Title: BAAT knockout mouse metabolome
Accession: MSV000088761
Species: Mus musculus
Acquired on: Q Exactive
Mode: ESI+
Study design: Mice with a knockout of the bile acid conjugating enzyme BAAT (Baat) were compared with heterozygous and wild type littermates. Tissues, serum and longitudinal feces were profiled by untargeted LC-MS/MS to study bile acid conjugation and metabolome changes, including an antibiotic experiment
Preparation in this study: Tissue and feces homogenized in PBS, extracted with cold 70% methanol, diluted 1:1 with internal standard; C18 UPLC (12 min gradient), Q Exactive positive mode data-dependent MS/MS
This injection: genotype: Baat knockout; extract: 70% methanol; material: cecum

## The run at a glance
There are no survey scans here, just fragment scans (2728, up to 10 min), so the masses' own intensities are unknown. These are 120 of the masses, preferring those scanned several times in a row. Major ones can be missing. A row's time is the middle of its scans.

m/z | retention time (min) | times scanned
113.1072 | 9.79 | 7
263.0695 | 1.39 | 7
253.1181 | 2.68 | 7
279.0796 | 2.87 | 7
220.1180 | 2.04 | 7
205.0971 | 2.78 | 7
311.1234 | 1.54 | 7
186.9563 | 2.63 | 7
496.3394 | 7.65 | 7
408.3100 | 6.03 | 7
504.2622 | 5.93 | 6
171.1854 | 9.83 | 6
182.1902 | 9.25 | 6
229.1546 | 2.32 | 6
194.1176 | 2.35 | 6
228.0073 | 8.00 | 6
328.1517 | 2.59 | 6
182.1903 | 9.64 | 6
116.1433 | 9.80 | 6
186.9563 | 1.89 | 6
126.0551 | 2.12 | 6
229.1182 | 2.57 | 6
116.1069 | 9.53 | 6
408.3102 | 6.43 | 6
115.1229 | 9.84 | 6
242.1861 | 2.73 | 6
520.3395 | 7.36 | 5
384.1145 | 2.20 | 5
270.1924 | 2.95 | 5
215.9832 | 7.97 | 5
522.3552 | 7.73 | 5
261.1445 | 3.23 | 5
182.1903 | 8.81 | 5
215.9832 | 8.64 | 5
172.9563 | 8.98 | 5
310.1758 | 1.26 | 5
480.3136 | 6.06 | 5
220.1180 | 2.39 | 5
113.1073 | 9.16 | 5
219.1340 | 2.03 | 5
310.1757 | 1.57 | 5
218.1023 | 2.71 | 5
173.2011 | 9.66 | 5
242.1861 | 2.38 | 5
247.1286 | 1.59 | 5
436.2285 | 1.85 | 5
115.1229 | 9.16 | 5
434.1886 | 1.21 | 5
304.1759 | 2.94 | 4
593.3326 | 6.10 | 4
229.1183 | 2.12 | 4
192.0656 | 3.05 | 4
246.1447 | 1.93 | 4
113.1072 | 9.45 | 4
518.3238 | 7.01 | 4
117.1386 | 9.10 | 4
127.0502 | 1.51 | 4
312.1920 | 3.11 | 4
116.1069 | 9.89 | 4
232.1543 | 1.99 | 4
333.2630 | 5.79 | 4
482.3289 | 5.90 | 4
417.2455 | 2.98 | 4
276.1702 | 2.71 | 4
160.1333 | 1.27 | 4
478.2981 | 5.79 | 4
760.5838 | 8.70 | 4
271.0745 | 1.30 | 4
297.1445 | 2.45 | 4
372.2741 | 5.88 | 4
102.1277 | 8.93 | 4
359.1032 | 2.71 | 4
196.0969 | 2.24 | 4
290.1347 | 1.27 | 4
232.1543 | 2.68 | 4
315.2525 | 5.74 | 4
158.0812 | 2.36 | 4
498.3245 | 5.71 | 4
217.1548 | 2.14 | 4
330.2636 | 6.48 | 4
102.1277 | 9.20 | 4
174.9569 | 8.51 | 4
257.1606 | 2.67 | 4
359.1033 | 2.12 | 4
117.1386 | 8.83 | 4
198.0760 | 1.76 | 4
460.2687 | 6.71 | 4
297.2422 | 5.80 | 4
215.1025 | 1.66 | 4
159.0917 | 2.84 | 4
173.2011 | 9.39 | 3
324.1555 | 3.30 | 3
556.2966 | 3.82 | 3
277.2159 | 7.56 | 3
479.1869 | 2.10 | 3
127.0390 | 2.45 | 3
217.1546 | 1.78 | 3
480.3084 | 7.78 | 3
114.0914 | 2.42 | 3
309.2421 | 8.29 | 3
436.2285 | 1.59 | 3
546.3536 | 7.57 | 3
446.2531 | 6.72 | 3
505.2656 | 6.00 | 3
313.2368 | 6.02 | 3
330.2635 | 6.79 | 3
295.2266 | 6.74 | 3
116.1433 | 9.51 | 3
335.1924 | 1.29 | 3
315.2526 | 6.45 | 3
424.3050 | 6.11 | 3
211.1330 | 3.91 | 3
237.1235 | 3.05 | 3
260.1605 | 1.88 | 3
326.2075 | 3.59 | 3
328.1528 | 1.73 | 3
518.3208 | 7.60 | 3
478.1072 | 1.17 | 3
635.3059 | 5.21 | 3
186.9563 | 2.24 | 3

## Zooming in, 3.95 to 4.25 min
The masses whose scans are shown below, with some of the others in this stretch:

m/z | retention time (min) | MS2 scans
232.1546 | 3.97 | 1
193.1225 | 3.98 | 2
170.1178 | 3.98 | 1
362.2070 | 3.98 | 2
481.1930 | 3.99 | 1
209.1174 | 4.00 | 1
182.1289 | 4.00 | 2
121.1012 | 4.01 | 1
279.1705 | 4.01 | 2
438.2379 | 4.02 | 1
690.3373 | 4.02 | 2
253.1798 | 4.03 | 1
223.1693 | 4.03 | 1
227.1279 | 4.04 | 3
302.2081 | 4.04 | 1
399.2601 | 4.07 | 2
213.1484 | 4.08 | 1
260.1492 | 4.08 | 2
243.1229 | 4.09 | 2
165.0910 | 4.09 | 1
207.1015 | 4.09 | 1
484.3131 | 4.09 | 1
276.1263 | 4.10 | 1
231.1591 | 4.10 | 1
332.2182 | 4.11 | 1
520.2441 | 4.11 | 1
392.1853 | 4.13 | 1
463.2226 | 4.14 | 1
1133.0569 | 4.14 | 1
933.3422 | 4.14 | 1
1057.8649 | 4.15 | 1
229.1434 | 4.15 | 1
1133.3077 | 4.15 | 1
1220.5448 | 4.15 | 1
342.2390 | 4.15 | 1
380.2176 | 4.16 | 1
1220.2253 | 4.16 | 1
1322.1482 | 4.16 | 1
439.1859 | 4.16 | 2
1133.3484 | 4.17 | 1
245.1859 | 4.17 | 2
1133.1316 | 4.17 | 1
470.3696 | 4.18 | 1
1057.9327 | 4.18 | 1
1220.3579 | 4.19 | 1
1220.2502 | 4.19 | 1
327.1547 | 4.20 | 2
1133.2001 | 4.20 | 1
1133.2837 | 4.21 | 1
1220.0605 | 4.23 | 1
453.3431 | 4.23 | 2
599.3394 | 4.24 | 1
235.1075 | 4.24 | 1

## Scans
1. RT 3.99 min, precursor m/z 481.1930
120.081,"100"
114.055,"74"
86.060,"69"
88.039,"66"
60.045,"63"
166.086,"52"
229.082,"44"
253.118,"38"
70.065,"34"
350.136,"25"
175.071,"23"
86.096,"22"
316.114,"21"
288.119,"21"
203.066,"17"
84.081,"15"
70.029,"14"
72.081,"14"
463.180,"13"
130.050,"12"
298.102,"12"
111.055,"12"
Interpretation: Small ions: 130.050 C5H8NO3+, 120.081 C8H10N+, 114.055 C5H8NO2+, 111.055 C5H7N2O+, 88.039 C3H6NO2+, 86.096 C5H12N+, 86.060 C4H8NO+, 84.081 C5H10N+, 72.081 C4H10N+, 70.065 C4H8N+, 70.029 C3H4NO+, 60.045 C2H6NO+. Ranked ion formulas (unconfirmed): C21H29N4O9+ 0.33. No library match.

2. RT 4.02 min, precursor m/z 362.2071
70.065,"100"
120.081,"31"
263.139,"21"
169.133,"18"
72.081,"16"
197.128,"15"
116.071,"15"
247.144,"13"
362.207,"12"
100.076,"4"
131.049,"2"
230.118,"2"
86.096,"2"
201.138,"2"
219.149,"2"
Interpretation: [M+H]+ of C19H27N3O4; probably Val-Phe-Pro, CC(C)C(N)C(=O)NC(Cc1ccccc1)C(=O)N1CCCC1C(=O)O or a near isomer. Class: Carboxylic acids and derivatives.
Fragment ions: 362.207: precursor; 263.139: C14H19N2O3+ loss of C5H9NO; 247.144: C14H19N2O2+ loss of C5H9NO2; 197.128: C10H17N2O2+ loss of C9H11NO2; 169.133: C9H17N2O+ loss of C10H11NO3; 120.081: C8H10N+; 116.071: C5H10NO2+; 100.076: C5H10NO+; 72.081: C4H10N+; 70.065: C4H8N+

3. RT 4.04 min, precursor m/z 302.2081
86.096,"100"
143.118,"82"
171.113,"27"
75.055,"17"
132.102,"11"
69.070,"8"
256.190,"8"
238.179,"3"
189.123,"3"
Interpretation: Likely formula C14H27N3O4 ([M+H]+, ion C14H28N3O4+).
Ranked candidates for C14H27N3O4 [M+H]+: Gly-Ile-Ile, CCC(C)C(NC(=O)C(NC(=O)CN)C(C)CC)C(=O)O (0.17); Gly-Leu-Ile, CCC(C)C(NC(=O)C(CC(C)C)NC(=O)CN)C(=O)O (0.05); Gly-Ile-Leu, CCC(C)C(NC(=O)CN)C(=O)NC(CC(C)C)C(=O)O (0.04); other (0.74)
Fragment ions: 171.113: C8H15N2O2+ loss of C6H13NO2; 143.118: C7H15N2O+ loss of C7H13NO3; 132.102: C6H14NO2+ loss of C8H14N2O2; 86.096: C5H12N+; 75.055: C2H7N2O+; 69.070: C5H9+

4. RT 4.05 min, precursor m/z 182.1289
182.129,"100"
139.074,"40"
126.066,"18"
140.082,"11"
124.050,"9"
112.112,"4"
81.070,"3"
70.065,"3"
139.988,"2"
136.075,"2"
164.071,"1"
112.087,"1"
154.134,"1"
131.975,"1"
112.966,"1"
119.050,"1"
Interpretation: Likely formula C9H15N3O ([M+H]+, ion C9H16N3O+).
Fragment ions: 182.129: precursor; 140.082: C6H10N3O+ loss of C3H6; 139.074: C6H9N3O+•; 136.075: C8H10NO+ loss of CH6N2; 126.066: C5H8N3O+ loss of C4H8; 124.050: C5H6N3O+ loss of C4H10; 112.112: C7H14N+ loss of C2H2N2O; 81.070: C6H9+ loss of C3H7N3O; 70.065: C4H8N+ loss of C5H8N2O

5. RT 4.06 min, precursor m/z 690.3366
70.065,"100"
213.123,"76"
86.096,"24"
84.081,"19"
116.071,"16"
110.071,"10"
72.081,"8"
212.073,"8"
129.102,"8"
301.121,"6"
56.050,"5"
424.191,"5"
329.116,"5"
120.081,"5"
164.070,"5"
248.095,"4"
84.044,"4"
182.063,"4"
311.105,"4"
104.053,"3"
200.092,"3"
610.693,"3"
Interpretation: Likely formula C30H51N5O11S ([M+H]+, ion C30H52N5O11S+).
Ranked candidates for C30H51N5O11S [M+H]+: CSCCC(NCC(=O)C(O)C(O)C(O)CO)C(=O)NC(C)C(=O)NC(CC(C)C)C(=O)N1CCCC1C(=O)N1CCCC1C(=O)O (in silico) (0.20); other (0.80)
Fragment ions: 248.095: C10H18NO4S+; 213.123: C10H17N2O3+; 212.073: C10H14NO2S+; 164.070: C9H10NO2+; 129.102: C6H13N2O+; 120.081: C8H10N+; 116.071: C5H10NO2+; 110.071: C5H8N3+; 86.096: C5H12N+; 84.081: C5H10N+; 84.044: C4H6NO+; 72.081: C4H10N+; 70.065: C4H8N+; 56.050: C3H6N+

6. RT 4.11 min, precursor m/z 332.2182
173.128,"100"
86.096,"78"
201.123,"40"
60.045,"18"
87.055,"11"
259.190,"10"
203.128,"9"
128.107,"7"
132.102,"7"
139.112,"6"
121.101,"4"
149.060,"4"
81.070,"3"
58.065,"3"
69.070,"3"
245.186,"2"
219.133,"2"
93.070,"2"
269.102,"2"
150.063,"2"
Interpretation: Likely formula C15H29N3O5 ([M+H]+, ion C15H30N3O5+).
Ranked candidates for C15H29N3O5 [M+H]+: Ser-Ile-Ile, CCC(C)C(NC(=O)C(NC(=O)C(N)CO)C(C)CC)C(=O)O (0.16); Ser-Ile-Leu, CCC(C)C(NC(=O)C(N)CO)C(=O)NC(CC(C)C)C(=O)O (0.10); Ser-Leu-Leu, CC(C)CC(NC(=O)C(CC(C)C)NC(=O)C(N)CO)C(=O)O (0.04); Ser-Leu-Ile, CCC(C)C(NC(=O)C(CC(C)C)NC(=O)C(N)CO)C(=O)O (0.04); other (0.66)
Fragment ions: 259.190: C14H27O4+ loss of CH3N3O; 201.123: C9H17N2O3+ loss of C6H13NO2; 173.128: C8H17N2O2+ loss of C7H13NO3; 139.112: C9H15O+ loss of C6H15N3O4; 132.102: C6H14NO2+; 128.107: C7H14NO+; 87.055: C3H7N2O+; 86.096: C5H12N+; 60.045: C2H6NO+

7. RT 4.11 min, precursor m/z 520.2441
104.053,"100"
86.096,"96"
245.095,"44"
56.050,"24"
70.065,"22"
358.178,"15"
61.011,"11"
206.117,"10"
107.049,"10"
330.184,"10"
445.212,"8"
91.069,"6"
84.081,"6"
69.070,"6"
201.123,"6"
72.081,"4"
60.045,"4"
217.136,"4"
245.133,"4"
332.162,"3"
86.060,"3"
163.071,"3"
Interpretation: Best ion formula, uncertain: C27H35N3NaO6+. Another ion of the same compound would help confirm this.
Fragment ions: 445.212: C27H29N2O4+; 358.178: C22H25NNaO2+ loss of C5H10N2O4; 330.184: C23H24NO+ loss of C4H11N2NaO5; 245.095: C18H13O+; 206.117: C12H16NO2+; 201.123: C9H17N2O3+; 107.049: C7H7O+; 86.096: C5H12N+; 84.081: C5H10N+; 72.081: C4H10N+; 70.065: C4H8N+; 69.070: C5H9+; 56.050: C3H6N+

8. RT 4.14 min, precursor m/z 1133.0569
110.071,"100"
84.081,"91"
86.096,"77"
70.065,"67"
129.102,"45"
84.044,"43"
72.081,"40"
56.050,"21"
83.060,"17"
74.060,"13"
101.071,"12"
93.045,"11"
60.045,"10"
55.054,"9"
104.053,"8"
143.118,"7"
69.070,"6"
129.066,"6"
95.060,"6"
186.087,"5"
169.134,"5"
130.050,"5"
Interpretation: Small ions: 169.134 C9H17N2O+, 143.118 C7H15N2O+, 130.050 C5H8NO3+, 129.102 C6H13N2O+, 129.066 C5H9N2O2+, 110.071 C5H8N3+, 101.071 C4H9N2O+, 95.060 C5H7N2+, 93.045 C5H5N2+, 86.096 C5H12N+, 84.081 C5H10N+, 84.044 C4H6NO+, 83.060 C4H7N2+, 74.060 C3H8NO+, 72.081 C4H10N+, 70.065 C4H8N+, 69.070 C5H9+, 60.045 C2H6NO+, 56.050 C3H6N+, 55.054 C4H7+. No formula scored well. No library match.

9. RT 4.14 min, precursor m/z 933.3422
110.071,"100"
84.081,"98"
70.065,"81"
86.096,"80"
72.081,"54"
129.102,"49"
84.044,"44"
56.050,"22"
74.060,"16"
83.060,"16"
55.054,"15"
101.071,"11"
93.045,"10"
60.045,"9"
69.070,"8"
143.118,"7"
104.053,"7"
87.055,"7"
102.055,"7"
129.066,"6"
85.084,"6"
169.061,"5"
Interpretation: Small ions: 143.118 C7H15N2O+, 129.102 C6H13N2O+, 129.066 C5H9N2O2+, 110.071 C5H8N3+, 102.055 C4H8NO2+, 101.071 C4H9N2O+, 93.045 C5H5N2+, 87.055 C3H7N2O+, 86.096 C5H12N+, 84.081 C5H10N+, 84.044 C4H6NO+, 83.060 C4H7N2+, 74.060 C3H8NO+, 72.081 C4H10N+, 70.065 C4H8N+, 69.070 C5H9+, 60.045 C2H6NO+, 56.050 C3H6N+, 55.054 C4H7+. No formula scored well. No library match.

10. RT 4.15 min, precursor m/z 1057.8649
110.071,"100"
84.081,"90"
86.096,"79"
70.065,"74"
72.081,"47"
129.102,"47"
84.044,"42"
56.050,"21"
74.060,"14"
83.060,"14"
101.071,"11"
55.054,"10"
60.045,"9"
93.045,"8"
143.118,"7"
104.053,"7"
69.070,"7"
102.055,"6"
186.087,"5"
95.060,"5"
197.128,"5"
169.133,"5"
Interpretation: Small ions: 169.133 C9H17N2O+, 143.118 C7H15N2O+, 129.102 C6H13N2O+, 110.071 C5H8N3+, 102.055 C4H8NO2+, 101.071 C4H9N2O+, 95.060 C5H7N2+, 93.045 C5H5N2+, 86.096 C5H12N+, 84.081 C5H10N+, 84.044 C4H6NO+, 83.060 C4H7N2+, 74.060 C3H8NO+, 72.081 C4H10N+, 70.065 C4H8N+, 69.070 C5H9+, 60.045 C2H6NO+, 56.050 C3H6N+, 55.054 C4H7+. No formula scored well. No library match.

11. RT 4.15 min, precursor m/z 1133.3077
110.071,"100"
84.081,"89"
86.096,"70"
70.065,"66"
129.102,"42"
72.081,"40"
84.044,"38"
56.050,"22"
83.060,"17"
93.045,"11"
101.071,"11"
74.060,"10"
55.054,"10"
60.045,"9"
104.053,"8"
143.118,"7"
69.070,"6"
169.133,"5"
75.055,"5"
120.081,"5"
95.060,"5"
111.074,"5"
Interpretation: Small ions: 169.133 C9H17N2O+, 143.118 C7H15N2O+, 129.102 C6H13N2O+, 120.081 C8H10N+, 110.071 C5H8N3+, 101.071 C4H9N2O+, 95.060 C5H7N2+, 93.045 C5H5N2+, 86.096 C5H12N+, 84.081 C5H10N+, 84.044 C4H6NO+, 83.060 C4H7N2+, 75.055 C2H7N2O+, 74.060 C3H8NO+, 72.081 C4H10N+, 70.065 C4H8N+, 69.070 C5H9+, 60.045 C2H6NO+, 56.050 C3H6N+, 55.054 C4H7+. No formula scored well. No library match.

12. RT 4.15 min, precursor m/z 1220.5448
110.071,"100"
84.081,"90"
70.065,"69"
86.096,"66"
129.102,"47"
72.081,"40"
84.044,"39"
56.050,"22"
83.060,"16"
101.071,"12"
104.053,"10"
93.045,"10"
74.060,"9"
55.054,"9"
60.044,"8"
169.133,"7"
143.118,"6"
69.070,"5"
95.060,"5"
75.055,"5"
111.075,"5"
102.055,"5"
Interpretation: Small ions: 169.133 C9H17N2O+, 143.118 C7H15N2O+, 129.102 C6H13N2O+, 110.071 C5H8N3+, 101.071 C4H9N2O+, 95.060 C5H7N2+, 93.045 C5H5N2+, 86.096 C5H12N+, 84.081 C5H10N+, 84.044 C4H6NO+, 83.060 C4H7N2+, 74.060 C3H8NO+, 72.081 C4H10N+, 70.065 C4H8N+, 69.070 C5H9+, 60.044 C2H6NO+, 56.050 C3H6N+, 55.054 C4H7+. No formula scored well. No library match.

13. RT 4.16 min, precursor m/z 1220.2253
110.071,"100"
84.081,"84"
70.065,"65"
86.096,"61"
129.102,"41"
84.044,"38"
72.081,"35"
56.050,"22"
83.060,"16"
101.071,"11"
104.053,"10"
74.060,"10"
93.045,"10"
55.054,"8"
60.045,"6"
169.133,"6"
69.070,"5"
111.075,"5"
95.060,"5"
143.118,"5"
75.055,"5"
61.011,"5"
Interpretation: Small ions: 169.133 C9H17N2O+, 143.118 C7H15N2O+, 129.102 C6H13N2O+, 110.071 C5H8N3+, 101.071 C4H9N2O+, 95.060 C5H7N2+, 93.045 C5H5N2+, 86.096 C5H12N+, 84.081 C5H10N+, 84.044 C4H6NO+, 83.060 C4H7N2+, 75.055 C2H7N2O+, 74.060 C3H8NO+, 72.081 C4H10N+, 70.065 C4H8N+, 69.070 C5H9+, 60.045 C2H6NO+, 56.050 C3H6N+, 55.054 C4H7+. No formula scored well. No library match.

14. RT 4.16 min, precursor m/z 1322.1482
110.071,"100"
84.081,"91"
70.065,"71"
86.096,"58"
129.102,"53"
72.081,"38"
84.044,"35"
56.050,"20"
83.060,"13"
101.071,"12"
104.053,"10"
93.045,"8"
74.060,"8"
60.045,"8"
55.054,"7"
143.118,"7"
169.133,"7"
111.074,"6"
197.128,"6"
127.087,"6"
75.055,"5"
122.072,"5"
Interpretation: Small ions: 169.133 C9H17N2O+, 143.118 C7H15N2O+, 129.102 C6H13N2O+, 127.087 C6H11N2O+, 110.071 C5H8N3+, 101.071 C4H9N2O+, 93.045 C5H5N2+, 86.096 C5H12N+, 84.081 C5H10N+, 84.044 C4H6NO+, 83.060 C4H7N2+, 75.055 C2H7N2O+, 74.060 C3H8NO+, 72.081 C4H10N+, 70.065 C4H8N+, 60.045 C2H6NO+, 56.050 C3H6N+, 55.054 C4H7+. No formula scored well. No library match.

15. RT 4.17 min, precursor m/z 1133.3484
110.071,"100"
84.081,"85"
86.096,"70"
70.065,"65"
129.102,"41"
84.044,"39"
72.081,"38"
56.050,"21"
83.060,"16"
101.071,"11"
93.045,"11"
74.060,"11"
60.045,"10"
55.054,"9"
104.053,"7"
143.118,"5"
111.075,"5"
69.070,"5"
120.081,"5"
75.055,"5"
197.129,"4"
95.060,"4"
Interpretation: Small ions: 143.118 C7H15N2O+, 129.102 C6H13N2O+, 110.071 C5H8N3+, 101.071 C4H9N2O+, 93.045 C5H5N2+, 86.096 C5H12N+, 84.081 C5H10N+, 84.044 C4H6NO+, 83.060 C4H7N2+, 74.060 C3H8NO+, 72.081 C4H10N+, 70.065 C4H8N+, 60.045 C2H6NO+, 56.050 C3H6N+, 55.054 C4H7+. No formula scored well. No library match.

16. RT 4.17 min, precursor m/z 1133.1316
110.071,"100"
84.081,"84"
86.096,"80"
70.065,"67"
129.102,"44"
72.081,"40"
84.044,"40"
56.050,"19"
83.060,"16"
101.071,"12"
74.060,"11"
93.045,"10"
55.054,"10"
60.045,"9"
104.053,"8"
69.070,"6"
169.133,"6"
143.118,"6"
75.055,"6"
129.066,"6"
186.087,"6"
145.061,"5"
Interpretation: Small ions: 145.061 C5H9N2O3+, 143.118 C7H15N2O+, 129.102 C6H13N2O+, 129.066 C5H9N2O2+, 110.071 C5H8N3+, 101.071 C4H9N2O+, 93.045 C5H5N2+, 86.096 C5H12N+, 84.081 C5H10N+, 84.044 C4H6NO+, 83.060 C4H7N2+, 75.055 C2H7N2O+, 74.060 C3H8NO+, 72.081 C4H10N+, 70.065 C4H8N+, 69.070 C5H9+, 60.045 C2H6NO+, 56.050 C3H6N+, 55.054 C4H7+. No formula scored well. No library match.

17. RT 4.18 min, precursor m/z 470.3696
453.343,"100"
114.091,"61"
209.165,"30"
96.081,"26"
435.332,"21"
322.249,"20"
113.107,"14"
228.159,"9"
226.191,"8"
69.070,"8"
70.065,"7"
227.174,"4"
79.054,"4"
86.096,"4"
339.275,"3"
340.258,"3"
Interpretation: [M+NH4]+ of C24H44N4O4; best candidate, uncertain: O=C1CCCCCNC(=O)CCCCCNC(=O)CCCCCNC(=O)CCCCCN1.
Ranked candidates for C24H44N4O4 [M+NH4]+: O=C1CCCCCNC(=O)CCCCCNC(=O)CCCCCNC(=O)CCCCCN1 (0.62); other (0.38)
Fragment ions: 453.343: C24H45N4O4+ loss of NH3; 435.332: C24H43N4O3+ loss of H2O + NH3; 322.249: C18H32N3O2+ loss of C6H16N2O2; 228.159: C12H22NO3+; 227.174: C12H23N2O2+; 226.191: C12H24N3O+; 209.165: C12H21N2O+; 114.091: C6H12NO+; 113.107: C6H13N2+; 96.081: C6H10N+; 70.065: C4H8N+; 69.070: C5H9+

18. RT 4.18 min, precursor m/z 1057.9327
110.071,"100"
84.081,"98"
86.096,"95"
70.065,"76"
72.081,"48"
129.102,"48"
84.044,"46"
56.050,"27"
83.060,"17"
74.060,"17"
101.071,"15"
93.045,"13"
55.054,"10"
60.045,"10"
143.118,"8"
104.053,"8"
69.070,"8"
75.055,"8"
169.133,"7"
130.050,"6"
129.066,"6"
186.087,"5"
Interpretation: Small ions: 169.133 C9H17N2O+, 143.118 C7H15N2O+, 130.050 C5H8NO3+, 129.102 C6H13N2O+, 129.066 C5H9N2O2+, 110.071 C5H8N3+, 101.071 C4H9N2O+, 93.045 C5H5N2+, 86.096 C5H12N+, 84.081 C5H10N+, 84.044 C4H6NO+, 83.060 C4H7N2+, 75.055 C2H7N2O+, 74.060 C3H8NO+, 72.081 C4H10N+, 70.065 C4H8N+, 69.070 C5H9+, 60.045 C2H6NO+, 56.050 C3H6N+, 55.054 C4H7+. No formula scored well. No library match.

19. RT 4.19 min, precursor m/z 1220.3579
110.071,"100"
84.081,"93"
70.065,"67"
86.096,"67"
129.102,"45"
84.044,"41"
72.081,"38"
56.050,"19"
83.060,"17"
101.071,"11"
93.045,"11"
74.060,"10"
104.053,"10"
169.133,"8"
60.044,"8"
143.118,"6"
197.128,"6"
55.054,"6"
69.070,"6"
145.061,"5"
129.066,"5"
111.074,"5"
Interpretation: Small ions: 169.133 C9H17N2O+, 145.061 C5H9N2O3+, 143.118 C7H15N2O+, 129.102 C6H13N2O+, 110.071 C5H8N3+, 101.071 C4H9N2O+, 93.045 C5H5N2+, 86.096 C5H12N+, 84.081 C5H10N+, 84.044 C4H6NO+, 83.060 C4H7N2+, 74.060 C3H8NO+, 72.081 C4H10N+, 70.065 C4H8N+, 69.070 C5H9+, 60.044 C2H6NO+, 56.050 C3H6N+, 55.054 C4H7+. No formula scored well. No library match.

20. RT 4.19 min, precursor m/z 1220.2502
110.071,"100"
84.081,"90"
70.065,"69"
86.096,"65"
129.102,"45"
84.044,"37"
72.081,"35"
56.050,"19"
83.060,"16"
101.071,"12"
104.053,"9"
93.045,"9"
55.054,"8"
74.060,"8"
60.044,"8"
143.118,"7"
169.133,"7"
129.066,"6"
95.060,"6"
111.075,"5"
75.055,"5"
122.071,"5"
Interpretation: Small ions: 169.133 C9H17N2O+, 143.118 C7H15N2O+, 129.102 C6H13N2O+, 129.066 C5H9N2O2+, 110.071 C5H8N3+, 101.071 C4H9N2O+, 95.060 C5H7N2+, 93.045 C5H5N2+, 86.096 C5H12N+, 84.081 C5H10N+, 84.044 C4H6NO+, 83.060 C4H7N2+, 74.060 C3H8NO+, 72.081 C4H10N+, 70.065 C4H8N+, 60.044 C2H6NO+, 56.050 C3H6N+, 55.054 C4H7+. No formula scored well. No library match.

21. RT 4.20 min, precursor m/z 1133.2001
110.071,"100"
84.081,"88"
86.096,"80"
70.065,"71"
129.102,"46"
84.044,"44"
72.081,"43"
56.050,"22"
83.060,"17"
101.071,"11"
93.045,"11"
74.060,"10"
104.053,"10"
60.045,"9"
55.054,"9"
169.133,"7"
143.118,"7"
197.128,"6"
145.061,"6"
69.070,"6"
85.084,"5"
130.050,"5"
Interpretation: Small ions: 169.133 C9H17N2O+, 145.061 C5H9N2O3+, 143.118 C7H15N2O+, 129.102 C6H13N2O+, 110.071 C5H8N3+, 101.071 C4H9N2O+, 93.045 C5H5N2+, 86.096 C5H12N+, 84.081 C5H10N+, 84.044 C4H6NO+, 83.060 C4H7N2+, 74.060 C3H8NO+, 72.081 C4H10N+, 70.065 C4H8N+, 69.070 C5H9+, 60.045 C2H6NO+, 56.050 C3H6N+, 55.054 C4H7+. No formula scored well. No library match.

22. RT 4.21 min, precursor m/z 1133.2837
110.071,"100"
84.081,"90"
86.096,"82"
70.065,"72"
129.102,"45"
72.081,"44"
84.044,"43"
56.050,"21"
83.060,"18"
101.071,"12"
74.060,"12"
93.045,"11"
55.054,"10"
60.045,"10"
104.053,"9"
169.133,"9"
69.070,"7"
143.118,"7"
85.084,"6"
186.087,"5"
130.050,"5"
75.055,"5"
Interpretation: Small ions: 169.133 C9H17N2O+, 143.118 C7H15N2O+, 130.050 C5H8NO3+, 129.102 C6H13N2O+, 110.071 C5H8N3+, 101.071 C4H9N2O+, 93.045 C5H5N2+, 86.096 C5H12N+, 84.081 C5H10N+, 84.044 C4H6NO+, 83.060 C4H7N2+, 75.055 C2H7N2O+, 74.060 C3H8NO+, 72.081 C4H10N+, 70.065 C4H8N+, 69.070 C5H9+, 60.045 C2H6NO+, 56.050 C3H6N+, 55.054 C4H7+. No formula scored well. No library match.

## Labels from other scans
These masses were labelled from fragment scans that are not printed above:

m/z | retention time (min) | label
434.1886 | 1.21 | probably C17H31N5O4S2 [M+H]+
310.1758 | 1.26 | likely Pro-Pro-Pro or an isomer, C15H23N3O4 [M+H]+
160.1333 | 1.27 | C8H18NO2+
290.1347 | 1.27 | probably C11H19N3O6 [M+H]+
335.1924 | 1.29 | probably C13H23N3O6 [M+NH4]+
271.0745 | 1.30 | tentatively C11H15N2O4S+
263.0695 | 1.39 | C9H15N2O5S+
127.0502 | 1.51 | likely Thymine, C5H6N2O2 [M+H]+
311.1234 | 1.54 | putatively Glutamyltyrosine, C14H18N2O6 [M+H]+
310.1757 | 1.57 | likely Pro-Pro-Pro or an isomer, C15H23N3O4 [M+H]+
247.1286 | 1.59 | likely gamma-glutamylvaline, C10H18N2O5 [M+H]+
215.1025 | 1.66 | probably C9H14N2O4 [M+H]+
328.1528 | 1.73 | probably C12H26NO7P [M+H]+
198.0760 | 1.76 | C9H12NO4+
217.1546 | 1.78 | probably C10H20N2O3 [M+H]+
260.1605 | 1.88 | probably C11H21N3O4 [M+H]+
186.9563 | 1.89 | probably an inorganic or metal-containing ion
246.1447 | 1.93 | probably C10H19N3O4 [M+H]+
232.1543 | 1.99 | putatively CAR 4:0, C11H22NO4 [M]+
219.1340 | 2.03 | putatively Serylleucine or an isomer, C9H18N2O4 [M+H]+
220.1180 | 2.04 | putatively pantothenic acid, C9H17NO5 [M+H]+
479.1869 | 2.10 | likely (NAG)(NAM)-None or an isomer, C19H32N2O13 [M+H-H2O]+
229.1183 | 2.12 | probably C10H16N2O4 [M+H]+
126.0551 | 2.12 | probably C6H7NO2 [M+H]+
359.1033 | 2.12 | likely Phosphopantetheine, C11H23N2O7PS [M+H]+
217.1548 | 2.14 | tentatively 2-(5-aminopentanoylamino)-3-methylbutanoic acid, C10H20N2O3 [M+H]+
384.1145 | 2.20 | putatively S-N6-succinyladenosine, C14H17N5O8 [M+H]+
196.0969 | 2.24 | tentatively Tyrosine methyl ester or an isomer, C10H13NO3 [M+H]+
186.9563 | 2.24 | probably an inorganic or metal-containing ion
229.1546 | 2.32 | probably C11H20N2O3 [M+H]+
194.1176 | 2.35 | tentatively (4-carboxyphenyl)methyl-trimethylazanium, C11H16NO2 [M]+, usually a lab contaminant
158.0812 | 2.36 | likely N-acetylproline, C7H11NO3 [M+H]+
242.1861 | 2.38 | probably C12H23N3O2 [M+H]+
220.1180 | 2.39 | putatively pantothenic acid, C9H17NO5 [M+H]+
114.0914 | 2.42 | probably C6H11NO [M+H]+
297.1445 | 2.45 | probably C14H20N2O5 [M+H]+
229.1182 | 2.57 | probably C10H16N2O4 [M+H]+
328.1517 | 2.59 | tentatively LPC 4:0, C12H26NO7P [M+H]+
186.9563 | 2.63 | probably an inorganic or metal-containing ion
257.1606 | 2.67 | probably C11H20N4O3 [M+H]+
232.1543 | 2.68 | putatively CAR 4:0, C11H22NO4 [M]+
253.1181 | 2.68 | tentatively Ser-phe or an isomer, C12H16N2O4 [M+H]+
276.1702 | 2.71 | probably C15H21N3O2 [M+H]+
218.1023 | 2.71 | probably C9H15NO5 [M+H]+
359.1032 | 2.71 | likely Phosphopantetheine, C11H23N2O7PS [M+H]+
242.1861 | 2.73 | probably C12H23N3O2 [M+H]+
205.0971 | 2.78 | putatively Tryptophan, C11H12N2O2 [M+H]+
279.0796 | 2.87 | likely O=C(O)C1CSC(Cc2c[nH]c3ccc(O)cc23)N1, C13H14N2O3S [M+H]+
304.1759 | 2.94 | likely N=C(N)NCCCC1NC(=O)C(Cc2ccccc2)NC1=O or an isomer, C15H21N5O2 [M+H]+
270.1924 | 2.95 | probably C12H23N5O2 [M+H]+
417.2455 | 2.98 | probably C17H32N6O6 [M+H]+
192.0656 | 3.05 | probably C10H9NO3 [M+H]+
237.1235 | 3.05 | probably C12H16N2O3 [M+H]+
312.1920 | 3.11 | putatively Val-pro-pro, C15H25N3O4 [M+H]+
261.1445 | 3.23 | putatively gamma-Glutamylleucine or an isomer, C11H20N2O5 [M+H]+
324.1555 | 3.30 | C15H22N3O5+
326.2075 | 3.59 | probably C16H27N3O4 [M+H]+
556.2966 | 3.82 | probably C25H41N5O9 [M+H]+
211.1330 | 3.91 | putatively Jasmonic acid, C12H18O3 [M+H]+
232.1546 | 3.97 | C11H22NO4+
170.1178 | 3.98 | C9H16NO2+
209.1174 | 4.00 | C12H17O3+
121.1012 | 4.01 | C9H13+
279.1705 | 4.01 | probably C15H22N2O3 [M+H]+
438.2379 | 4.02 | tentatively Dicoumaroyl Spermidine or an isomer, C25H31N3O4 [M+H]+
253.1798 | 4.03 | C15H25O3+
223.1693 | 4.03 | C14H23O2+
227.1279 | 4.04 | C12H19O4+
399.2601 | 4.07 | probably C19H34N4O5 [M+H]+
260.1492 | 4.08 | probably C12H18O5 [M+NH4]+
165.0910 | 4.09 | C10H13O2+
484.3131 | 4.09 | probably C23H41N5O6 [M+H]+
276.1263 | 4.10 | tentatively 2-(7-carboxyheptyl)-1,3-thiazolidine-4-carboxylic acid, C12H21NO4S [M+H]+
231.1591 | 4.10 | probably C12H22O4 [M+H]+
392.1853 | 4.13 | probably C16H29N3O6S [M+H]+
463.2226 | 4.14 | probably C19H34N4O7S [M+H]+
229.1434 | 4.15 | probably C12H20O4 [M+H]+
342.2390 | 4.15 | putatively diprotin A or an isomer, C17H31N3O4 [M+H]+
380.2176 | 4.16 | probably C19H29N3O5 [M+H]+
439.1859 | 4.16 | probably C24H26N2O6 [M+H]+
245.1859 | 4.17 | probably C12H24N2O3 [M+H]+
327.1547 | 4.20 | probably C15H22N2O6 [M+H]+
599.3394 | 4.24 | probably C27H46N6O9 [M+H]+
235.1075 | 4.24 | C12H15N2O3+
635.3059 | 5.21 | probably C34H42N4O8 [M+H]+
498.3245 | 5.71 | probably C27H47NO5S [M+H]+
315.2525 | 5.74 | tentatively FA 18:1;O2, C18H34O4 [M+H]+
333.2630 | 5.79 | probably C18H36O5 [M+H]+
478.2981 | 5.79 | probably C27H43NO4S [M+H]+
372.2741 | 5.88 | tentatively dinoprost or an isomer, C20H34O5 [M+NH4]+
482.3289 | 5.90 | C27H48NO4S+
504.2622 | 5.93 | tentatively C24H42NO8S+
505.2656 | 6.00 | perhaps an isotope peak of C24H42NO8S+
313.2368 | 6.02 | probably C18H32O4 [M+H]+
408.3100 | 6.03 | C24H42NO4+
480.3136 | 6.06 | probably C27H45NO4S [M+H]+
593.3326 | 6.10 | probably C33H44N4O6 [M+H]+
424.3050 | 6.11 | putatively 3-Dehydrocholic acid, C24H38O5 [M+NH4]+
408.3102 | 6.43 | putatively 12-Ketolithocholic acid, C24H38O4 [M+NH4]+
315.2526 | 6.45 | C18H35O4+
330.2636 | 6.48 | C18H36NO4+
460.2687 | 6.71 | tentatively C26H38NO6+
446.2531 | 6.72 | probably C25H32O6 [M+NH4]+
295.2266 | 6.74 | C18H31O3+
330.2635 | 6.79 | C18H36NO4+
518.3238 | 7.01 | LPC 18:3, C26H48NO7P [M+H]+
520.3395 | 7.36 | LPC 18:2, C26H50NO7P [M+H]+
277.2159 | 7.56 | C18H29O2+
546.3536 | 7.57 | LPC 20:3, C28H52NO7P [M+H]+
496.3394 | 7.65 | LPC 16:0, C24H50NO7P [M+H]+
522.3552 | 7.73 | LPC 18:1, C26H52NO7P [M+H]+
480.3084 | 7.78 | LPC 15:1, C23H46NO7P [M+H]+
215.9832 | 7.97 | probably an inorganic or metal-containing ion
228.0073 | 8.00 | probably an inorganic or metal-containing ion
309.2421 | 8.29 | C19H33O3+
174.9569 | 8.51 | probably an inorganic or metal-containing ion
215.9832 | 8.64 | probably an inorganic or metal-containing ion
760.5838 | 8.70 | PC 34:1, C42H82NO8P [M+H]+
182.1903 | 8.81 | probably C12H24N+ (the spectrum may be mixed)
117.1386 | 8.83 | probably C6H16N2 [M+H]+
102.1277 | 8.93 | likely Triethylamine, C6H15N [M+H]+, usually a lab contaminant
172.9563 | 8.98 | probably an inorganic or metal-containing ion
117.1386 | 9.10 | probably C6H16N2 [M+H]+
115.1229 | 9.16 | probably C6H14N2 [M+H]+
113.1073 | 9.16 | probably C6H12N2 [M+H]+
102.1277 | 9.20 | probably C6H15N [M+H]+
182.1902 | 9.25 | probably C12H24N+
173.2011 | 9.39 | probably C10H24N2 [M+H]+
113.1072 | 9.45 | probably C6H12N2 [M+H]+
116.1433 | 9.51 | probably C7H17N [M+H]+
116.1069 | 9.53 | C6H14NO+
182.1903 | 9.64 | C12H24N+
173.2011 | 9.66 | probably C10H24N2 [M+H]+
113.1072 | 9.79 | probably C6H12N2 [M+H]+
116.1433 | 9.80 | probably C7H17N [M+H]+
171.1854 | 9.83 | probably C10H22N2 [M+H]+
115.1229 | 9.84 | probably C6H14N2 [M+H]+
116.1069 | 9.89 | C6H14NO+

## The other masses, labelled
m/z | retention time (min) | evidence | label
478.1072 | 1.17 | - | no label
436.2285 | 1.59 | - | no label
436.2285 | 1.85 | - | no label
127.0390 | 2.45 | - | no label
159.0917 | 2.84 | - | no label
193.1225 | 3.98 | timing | probably [M+H-H2O]+ of the molecule that gives 211.1330 (putatively Jasmonic acid)
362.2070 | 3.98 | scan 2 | likely Val-Phe-Pro or an isomer, C19H27N3O4 [M+H]+
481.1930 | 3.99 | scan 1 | no label
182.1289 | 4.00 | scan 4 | probably C9H15N3O [M+H]+
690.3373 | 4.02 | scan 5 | probably C30H51N5O11S [M+H]+
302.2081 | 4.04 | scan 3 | probably C14H27N3O4 [M+H]+
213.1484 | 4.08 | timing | probably [M+H-H2O]+ of the molecule that gives 231.1591 (C12H22O4)
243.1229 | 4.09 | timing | probably [M+H]+ of the molecule that gives 260.1492 (C12H18O5)
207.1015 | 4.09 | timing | probably [M+H-2H2O]+ of the molecule that gives 260.1492 (C12H18O5)
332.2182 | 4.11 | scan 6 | probably C15H29N3O5 [M+H]+
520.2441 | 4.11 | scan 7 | tentatively C27H35N3NaO6+
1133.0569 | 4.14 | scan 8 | no label
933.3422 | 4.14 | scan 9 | no label
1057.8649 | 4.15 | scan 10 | no label
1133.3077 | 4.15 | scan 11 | no label
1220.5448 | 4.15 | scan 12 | no label
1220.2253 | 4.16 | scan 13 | no label
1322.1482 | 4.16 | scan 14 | no label
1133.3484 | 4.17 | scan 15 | no label
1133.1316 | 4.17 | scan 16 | no label
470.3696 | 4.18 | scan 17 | tentatively O=C1CCCCCNC(=O)CCCCCNC(=O)CCCCCNC(=O)CCCCCN1, C24H44N4O4 [M+NH4]+, usually a lab contaminant
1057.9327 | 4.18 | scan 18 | no label
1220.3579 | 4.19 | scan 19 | no label
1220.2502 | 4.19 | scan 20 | no label
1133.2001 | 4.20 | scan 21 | no label
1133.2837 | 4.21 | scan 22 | no label
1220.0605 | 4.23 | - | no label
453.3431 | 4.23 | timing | probably [M+H]+ of the molecule that gives 470.3696 (tentatively O=C1CCCCCNC(=O)CCCCCNC(=O)CCCCCNC(=O)CCCCCN1), usually a lab contaminant
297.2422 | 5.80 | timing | probably [M+H-H2O]+ of the molecule that gives 315.2525 (tentatively FA 18:1;O2)
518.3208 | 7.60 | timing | probably [M+Na]+ of the molecule that gives 496.3394 (LPC 16:0)

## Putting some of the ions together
- At 3.91 min, 2 masses probably come from one molecule, putatively Jasmonic acid (C12H18O3): 211.1330 [M+H]+ and 193.1225 [M+H-H2O]+.
- At 4.08 min, 3 masses probably come from one molecule, C12H18O5: 260.1492 [M+NH4]+, 243.1229 [M+H]+ and 207.1015 [M+H-2H2O]+.
- At 4.10 min, 2 masses probably come from one molecule, C12H22O4: 231.1591 [M+H]+ and 213.1484 [M+H-H2O]+.
- At 4.18 min, 2 masses probably come from one molecule, tentatively O=C1CCCCCNC(=O)CCCCCNC(=O)CCCCCNC(=O)CCCCCN1 (C24H44N4O4), usually a lab contaminant: 470.3696 [M+NH4]+ and 453.3431 [M+H]+.
- At 5.74 min, 2 masses probably come from one molecule, tentatively FA 18:1;O2 (C18H34O4): 315.2525 [M+H]+ and 297.2422 [M+H-H2O]+.
- At 7.65 min, 2 masses probably come from one molecule, LPC 16:0 (C24H50NO7P): 496.3394 [M+H]+ and 518.3208 [M+Na]+.